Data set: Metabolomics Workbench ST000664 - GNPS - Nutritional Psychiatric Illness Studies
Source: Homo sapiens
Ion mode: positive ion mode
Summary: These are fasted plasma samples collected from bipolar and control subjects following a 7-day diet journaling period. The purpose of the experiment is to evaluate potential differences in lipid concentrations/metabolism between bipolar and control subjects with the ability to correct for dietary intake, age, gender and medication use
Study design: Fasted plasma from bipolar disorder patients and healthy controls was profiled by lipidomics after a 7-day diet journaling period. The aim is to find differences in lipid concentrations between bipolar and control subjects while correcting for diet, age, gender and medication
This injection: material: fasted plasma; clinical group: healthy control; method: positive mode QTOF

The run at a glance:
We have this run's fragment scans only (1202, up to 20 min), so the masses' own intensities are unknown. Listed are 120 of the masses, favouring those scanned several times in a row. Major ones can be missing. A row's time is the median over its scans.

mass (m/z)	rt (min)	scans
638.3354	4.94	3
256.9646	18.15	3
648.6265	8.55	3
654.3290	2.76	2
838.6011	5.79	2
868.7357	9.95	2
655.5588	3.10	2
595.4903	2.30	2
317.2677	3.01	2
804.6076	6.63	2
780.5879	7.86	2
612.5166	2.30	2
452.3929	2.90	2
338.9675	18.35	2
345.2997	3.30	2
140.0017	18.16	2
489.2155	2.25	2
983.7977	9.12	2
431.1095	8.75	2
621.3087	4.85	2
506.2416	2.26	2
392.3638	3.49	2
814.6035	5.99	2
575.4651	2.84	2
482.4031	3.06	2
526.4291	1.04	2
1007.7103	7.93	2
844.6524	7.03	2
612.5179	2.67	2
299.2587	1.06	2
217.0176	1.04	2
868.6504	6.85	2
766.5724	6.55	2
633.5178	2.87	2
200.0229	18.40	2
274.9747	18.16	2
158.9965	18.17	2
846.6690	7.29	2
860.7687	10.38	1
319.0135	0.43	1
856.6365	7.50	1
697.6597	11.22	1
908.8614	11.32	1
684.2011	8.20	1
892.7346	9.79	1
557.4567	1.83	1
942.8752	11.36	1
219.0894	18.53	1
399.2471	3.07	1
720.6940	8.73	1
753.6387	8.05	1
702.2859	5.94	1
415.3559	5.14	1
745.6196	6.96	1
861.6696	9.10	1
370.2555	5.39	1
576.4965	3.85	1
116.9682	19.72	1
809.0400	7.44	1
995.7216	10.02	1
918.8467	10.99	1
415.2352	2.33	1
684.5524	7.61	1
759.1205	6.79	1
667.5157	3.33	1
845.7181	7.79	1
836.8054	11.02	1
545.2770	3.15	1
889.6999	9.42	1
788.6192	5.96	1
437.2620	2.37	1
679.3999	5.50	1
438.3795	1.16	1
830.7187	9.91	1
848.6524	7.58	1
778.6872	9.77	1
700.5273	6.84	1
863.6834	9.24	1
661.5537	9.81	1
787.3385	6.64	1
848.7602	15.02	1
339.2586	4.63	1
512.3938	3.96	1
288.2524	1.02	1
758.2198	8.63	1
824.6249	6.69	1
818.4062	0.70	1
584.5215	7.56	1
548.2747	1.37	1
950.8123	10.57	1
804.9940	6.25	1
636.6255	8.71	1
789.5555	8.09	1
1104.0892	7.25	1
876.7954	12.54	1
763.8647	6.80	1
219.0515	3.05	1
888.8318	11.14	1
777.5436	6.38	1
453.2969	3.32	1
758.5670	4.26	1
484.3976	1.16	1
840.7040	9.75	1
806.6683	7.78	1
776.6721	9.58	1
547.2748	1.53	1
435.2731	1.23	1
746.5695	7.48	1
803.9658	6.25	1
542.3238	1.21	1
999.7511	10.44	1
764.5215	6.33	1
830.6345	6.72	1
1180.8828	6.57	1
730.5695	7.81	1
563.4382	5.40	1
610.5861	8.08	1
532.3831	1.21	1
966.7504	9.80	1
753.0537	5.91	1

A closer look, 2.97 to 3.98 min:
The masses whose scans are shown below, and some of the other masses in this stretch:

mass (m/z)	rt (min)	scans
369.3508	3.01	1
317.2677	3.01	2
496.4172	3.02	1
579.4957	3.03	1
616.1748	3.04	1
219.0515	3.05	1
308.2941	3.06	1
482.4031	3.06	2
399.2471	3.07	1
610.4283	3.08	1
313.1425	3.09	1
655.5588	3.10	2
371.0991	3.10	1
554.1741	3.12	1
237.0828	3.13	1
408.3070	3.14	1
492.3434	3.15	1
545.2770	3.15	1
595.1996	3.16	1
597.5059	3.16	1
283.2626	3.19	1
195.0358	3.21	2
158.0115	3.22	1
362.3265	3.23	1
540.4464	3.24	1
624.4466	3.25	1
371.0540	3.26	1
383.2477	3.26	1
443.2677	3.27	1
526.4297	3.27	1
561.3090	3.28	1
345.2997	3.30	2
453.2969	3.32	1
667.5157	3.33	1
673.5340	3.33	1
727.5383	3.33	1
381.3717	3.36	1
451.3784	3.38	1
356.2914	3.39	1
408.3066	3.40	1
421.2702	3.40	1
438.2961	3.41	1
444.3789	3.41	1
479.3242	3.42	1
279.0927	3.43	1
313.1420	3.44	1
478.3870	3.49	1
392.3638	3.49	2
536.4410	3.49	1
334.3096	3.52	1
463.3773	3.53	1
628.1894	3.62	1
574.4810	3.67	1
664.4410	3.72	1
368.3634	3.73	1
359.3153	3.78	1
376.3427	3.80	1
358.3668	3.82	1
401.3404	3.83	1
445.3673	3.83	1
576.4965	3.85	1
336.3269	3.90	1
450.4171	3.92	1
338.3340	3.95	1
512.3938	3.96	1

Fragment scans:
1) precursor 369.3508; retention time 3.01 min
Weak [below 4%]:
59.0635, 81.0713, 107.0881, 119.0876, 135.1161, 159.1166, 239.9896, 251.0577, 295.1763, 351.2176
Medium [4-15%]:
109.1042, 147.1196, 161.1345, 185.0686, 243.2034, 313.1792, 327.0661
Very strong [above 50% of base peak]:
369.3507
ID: Best ion formula, uncertain: C27H45+.

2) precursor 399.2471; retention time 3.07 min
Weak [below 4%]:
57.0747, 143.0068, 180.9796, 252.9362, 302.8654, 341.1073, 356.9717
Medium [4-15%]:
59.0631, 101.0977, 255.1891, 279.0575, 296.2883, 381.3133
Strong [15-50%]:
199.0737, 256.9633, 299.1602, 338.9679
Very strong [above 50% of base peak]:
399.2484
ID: Best ion formula, uncertain: C18H40O7P+.

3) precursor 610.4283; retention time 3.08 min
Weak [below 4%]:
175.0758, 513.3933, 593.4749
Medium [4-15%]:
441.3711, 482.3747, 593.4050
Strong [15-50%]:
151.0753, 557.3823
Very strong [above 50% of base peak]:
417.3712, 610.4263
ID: Formula candidates: C34H60NO8+, score 0.68. If C34H60NO8+: assigned ions: 593.4050 C34H57O8+, 557.3823 C34H53O6+, 441.3711 C30H49O2+, 417.3712 C28H49O2+, 151.0753 C9H11O2+.

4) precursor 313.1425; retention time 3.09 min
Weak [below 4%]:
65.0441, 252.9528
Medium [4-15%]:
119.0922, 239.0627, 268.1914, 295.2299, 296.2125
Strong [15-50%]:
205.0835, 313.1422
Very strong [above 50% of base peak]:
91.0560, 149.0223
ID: Ion formula C19H21O4+; adduct and structure open. A better scan would help confirm this.

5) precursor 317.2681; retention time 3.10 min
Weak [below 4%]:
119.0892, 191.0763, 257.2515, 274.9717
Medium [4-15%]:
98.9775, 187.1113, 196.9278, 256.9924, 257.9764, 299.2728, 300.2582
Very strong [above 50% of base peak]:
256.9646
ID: Ion formula C18H37O4+; adduct and structure open. A better scan would help confirm this. Some main peaks are unassigned, so the spectrum may be mixed.

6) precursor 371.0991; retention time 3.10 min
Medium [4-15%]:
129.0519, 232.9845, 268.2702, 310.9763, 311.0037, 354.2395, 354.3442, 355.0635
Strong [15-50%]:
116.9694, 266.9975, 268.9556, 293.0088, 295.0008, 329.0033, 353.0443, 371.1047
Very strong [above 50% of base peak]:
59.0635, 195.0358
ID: Likely siloxane background ion. A better scan would help confirm this. Confidence 0.93.

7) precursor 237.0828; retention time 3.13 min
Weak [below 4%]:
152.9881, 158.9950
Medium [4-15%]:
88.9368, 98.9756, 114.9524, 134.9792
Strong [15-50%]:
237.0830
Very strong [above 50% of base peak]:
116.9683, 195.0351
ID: Likely inorganic or metal-containing ion. Confidence 0.93.

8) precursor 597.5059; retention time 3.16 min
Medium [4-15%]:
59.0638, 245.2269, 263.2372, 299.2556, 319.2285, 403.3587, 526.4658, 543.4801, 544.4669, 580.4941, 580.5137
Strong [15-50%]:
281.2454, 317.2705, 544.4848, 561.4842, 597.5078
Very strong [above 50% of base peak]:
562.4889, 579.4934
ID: Best ion formula, uncertain: C36H69O6+.

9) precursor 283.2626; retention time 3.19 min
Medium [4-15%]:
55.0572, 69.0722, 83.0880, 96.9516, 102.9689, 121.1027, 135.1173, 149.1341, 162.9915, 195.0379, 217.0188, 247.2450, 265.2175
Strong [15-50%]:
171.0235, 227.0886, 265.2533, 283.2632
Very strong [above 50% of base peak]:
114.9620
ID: Ion formula C18H35O2+; adduct and structure open. Some main peaks are unassigned, so the spectrum may be mixed.

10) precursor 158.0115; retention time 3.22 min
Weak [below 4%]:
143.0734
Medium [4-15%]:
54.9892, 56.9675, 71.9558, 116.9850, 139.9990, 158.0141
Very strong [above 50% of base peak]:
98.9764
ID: Likely inorganic or metal-containing ion. Confidence 0.80.

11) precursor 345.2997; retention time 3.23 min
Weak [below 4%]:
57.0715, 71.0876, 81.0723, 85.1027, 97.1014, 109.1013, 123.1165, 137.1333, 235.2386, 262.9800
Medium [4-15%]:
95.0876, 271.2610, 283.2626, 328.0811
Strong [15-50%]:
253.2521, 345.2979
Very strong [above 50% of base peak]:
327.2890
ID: A weak lead: MG 17:0, C20H40O4, [M+H]+. Confidence 0.62.
Peaks:
- 253.2521 C17H33O+ loss of C3H8O3
- 283.2626 C18H35O2+ loss of C2H6O2
- 327.2890 C20H39O3+ loss of H2O
- 345.2979 precursor

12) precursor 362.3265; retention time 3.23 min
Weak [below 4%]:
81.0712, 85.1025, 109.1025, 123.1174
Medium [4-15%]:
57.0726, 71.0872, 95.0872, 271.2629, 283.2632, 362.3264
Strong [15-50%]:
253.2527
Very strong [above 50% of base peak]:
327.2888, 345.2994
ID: Elutes with scan 11, and together they fit one molecule, C20H40O4, as [M+H]+ there and [M+NH4]+ here. Probably MG 17:0, C20H40O4, as [M+NH4]+. Confidence 0.83.
Peaks:
- 253.2527 C17H33O+
- 271.2629 C17H35O2+ loss of C3H9NO2
- 283.2632 C18H35O2+
- 327.2888 C20H39O3+ loss of H2O + NH3
- 345.2994 C20H41O4+ loss of NH3
- 362.3264 precursor

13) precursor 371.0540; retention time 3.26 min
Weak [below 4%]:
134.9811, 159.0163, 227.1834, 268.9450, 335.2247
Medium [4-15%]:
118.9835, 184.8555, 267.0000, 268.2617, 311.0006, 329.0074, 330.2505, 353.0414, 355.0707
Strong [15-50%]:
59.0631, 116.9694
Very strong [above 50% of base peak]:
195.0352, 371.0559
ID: Likely metal adduct ion. Confidence 0.78.

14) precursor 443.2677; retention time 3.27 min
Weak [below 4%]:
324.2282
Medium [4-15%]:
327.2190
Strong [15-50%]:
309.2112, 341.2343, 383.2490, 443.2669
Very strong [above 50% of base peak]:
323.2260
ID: Precursor loses C2H4O2 to 383.2490. Formula candidates: C29H35N2O2+, score 0.41; C21H39N4O4S+, score 0.10.

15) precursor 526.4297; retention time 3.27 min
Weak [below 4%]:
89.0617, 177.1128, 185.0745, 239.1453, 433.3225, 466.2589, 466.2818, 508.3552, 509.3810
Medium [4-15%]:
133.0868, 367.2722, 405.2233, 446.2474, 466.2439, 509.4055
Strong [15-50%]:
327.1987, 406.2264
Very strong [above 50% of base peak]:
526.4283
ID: Best ion formula, uncertain: C27H60NO8+.

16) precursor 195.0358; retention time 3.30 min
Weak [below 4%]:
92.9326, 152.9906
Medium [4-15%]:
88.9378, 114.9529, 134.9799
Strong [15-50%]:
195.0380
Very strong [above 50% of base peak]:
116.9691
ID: Likely inorganic or metal-containing ion. Confidence 0.80.

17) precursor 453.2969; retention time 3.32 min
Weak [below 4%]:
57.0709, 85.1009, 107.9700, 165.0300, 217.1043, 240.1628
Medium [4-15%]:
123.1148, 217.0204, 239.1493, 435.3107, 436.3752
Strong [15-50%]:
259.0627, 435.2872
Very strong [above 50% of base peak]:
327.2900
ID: C22H46O7P+; most likely C22H45O7P as [M+H]+. No structure assigned. Confidence 0.75.
Peaks:
- 327.2900 C20H39O3+
- 435.2872 C22H44O6P+ loss of H2O
Chance of each structure for C22H45O7P [M+H]+:
- CCCCCCCCCCCCCCCCC(=O)OCC(O)COP(=O)(OC)OC (in silico) 0.16
- none of these 0.84

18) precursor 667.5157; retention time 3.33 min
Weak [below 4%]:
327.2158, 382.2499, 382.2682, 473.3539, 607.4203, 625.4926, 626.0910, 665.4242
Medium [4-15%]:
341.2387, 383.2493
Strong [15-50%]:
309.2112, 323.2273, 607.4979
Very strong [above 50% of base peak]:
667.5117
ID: Precursor loses C2H4O2 to 607.4979. Formula candidates: C38H72N2O5P+, score 0.09.

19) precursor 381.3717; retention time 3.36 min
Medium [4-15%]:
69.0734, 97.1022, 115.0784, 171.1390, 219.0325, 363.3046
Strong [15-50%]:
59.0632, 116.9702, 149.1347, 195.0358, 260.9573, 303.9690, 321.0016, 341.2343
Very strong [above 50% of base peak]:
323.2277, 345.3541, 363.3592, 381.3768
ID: Best ion formula, uncertain: C25H49O2+.

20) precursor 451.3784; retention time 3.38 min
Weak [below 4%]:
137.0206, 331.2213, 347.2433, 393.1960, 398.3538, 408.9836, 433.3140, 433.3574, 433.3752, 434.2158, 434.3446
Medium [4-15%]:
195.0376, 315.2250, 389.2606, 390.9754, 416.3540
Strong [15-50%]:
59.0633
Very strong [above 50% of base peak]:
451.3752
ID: Best ion formula, uncertain: C26H52NaO4+. This ion alone may not settle the call.

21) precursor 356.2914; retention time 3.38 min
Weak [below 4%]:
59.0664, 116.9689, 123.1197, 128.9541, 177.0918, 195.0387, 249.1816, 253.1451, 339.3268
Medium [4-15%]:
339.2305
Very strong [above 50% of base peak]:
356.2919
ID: Best ion formula, uncertain: C22H39NNaO+. This ion alone may not settle the call.

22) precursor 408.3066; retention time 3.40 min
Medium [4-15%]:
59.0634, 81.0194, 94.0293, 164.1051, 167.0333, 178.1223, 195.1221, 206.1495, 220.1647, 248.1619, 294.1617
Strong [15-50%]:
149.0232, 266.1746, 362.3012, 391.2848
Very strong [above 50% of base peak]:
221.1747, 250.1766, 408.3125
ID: Best ion formula, uncertain: C24H42NO4+. A better scan would help confirm this. Confidence 0.84.
Peaks:
- 149.0232 C8H5O3+
- 167.0333 C8H7O4+
- 178.1223 C11H16NO+
- 221.1747 C11H25O4+
- 266.1746 C15H24NO3+
- 391.2848 C24H39O4+ loss of NH3
- 408.3125 precursor

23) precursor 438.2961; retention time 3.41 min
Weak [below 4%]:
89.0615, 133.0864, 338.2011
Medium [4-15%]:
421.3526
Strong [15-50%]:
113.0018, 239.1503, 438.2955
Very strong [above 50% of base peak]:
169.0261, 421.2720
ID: Precursor loses NH3 to 421.2720. Formula candidates: C21H45NO6P+, score 0.68. If C21H45NO6P+: assigned ions: 421.2720 C21H42O6P+, 169.0261 C4H10O5P+.

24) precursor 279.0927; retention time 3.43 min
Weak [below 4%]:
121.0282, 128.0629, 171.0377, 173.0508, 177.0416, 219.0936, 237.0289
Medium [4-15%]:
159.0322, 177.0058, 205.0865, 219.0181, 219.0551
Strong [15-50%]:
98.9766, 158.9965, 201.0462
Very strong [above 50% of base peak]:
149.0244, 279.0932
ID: Ion formula C18H16OP+; adduct and structure open. Some main peaks are unassigned, so the spectrum may be mixed.

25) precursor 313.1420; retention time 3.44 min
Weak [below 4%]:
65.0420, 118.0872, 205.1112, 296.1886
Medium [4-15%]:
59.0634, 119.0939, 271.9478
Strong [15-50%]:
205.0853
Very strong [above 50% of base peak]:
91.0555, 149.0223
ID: Likely Benzyl butyl phthalate, CCCCOC(=O)c1ccccc1C(=O)OCc1ccccc1 or a close isomer (C19H20O4, [M+H]+). Confidence 0.81.
Peaks:
- 91.0555 C7H7+
- 149.0223 C8H5O3+
- 205.0853 C12H13O3+
Chance of each structure for C19H20O4 [M+H]+:
- Benzyl butyl phthalate, CCCCOC(=O)c1ccccc1C(=O)OCc1ccccc1 0.46
- none of these 0.54

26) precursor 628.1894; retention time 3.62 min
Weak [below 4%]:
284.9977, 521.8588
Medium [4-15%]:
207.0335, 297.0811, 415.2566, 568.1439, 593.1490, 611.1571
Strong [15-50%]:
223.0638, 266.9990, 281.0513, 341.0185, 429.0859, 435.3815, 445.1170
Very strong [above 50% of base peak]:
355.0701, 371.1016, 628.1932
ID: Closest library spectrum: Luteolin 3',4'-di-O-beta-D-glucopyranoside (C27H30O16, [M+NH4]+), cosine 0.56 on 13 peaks; too weak to name it.

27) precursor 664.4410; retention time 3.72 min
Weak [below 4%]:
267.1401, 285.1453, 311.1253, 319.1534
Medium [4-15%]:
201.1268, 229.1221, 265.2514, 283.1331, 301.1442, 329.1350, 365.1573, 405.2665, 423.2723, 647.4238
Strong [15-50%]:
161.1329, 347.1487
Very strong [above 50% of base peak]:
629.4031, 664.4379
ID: Best ion formula, uncertain: C37H62NO9+. Confidence 0.64.
Peaks:
- 161.1329 C12H17+
- 201.1268 C14H17O+
- 229.1221 C15H17O2+
- 265.2514 C18H33O+
- 283.1331 C18H19O3+
- 301.1442 C18H21O4+
- 329.1350 C26H17+
- 347.1487 C19H23O6+
- 365.1573 C19H25O7+
- 405.2665 C24H37O5+
- 423.2723 C24H39O6+
- 629.4031 C37H57O8+ loss of H2O + NH3
- 664.4379 precursor

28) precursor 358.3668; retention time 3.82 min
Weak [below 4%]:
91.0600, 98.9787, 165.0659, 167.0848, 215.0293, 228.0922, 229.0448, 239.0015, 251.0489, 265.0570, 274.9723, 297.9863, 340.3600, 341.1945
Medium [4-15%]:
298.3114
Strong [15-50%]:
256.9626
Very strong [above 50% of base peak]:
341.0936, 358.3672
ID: Best ion formula, uncertain: C22H48NO2+.

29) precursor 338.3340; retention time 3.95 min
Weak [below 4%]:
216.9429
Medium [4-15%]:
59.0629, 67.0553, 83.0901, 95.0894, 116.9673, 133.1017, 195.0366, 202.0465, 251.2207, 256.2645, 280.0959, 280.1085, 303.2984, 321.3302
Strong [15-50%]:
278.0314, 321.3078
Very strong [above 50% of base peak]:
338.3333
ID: Precursor loses NH3 to 321.3078, H2O + NH3 to 303.2984. Low-mass fragments fit 133.1017 C10H13+, 67.0553 C5H7+.

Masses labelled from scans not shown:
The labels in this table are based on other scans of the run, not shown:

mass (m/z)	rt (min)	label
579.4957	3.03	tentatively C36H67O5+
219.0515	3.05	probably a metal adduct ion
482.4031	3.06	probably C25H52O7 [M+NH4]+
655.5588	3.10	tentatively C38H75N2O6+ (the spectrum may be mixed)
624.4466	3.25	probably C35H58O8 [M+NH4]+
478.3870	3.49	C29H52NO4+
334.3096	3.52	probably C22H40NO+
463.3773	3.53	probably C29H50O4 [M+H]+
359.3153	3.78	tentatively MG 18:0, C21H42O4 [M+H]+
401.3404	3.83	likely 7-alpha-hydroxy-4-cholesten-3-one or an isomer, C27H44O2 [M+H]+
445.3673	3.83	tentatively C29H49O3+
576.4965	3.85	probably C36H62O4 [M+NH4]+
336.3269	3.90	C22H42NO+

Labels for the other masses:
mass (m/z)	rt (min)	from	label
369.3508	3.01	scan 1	tentatively C27H45+
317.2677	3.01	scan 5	probably C18H37O4+ (the spectrum may be mixed)
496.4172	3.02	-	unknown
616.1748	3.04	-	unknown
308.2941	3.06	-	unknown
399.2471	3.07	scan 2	tentatively C18H40O7P+
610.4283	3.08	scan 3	unknown
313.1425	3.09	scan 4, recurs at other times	probably C19H21O4+ (perhaps background, or a peak's tail)
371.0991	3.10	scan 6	probably a siloxane background ion
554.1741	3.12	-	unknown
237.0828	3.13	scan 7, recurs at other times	probably an inorganic or metal-containing ion (perhaps background, or a peak's tail)
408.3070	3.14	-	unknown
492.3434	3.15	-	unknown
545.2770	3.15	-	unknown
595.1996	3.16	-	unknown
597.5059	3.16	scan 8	tentatively C36H69O6+
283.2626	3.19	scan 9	probably C18H35O2+ (the spectrum may be mixed)
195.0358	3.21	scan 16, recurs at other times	probably an inorganic or metal-containing ion (perhaps background, or a peak's tail)
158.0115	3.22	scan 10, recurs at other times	probably an inorganic or metal-containing ion (perhaps background, or a peak's tail)
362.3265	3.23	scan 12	likely MG 17:0, C20H40O4 [M+NH4]+
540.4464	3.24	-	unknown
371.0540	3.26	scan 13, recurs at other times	probably a metal adduct ion (perhaps background, or a peak's tail)
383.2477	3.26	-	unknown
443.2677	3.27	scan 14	unknown
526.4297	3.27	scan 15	tentatively C27H60NO8+
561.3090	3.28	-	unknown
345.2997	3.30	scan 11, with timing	probably [M+H]+ of the molecule that gives 362.3265 (likely MG 17:0)
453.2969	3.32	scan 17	probably C22H45O7P [M+H]+
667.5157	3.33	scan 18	unknown
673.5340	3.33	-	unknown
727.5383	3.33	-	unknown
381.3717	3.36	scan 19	tentatively C25H49O2+
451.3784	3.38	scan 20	tentatively C26H52NaO4+
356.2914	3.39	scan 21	tentatively C22H39NNaO+
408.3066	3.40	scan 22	tentatively C24H42NO4+
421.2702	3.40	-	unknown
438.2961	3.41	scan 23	unknown
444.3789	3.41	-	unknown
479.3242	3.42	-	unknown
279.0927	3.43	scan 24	probably C18H16OP+ (the spectrum may be mixed)
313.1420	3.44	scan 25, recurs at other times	likely Benzyl butyl phthalate or an isomer, C19H20O4 [M+H]+, usually a lab contaminant (perhaps background, or a peak's tail)
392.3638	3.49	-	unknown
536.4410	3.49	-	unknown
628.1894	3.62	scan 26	unknown
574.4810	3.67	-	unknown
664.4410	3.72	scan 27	tentatively C37H62NO9+
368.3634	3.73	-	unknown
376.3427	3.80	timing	probably [M+NH4]+ of the molecule that gives 359.3153 (tentatively MG 18:0)
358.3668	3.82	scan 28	tentatively C22H48NO2+
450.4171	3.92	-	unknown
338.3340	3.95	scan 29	unknown
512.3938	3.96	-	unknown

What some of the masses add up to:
- At 3.23 min, 2 masses probably come from one molecule, likely MG 17:0 (C20H40O4): 362.3265 [M+NH4]+ and 345.2997 [M+H]+.
- At 3.78 min, 2 masses probably come from one molecule, tentatively MG 18:0 (C21H42O4): 359.3153 [M+H]+ and 376.3427 [M+NH4]+.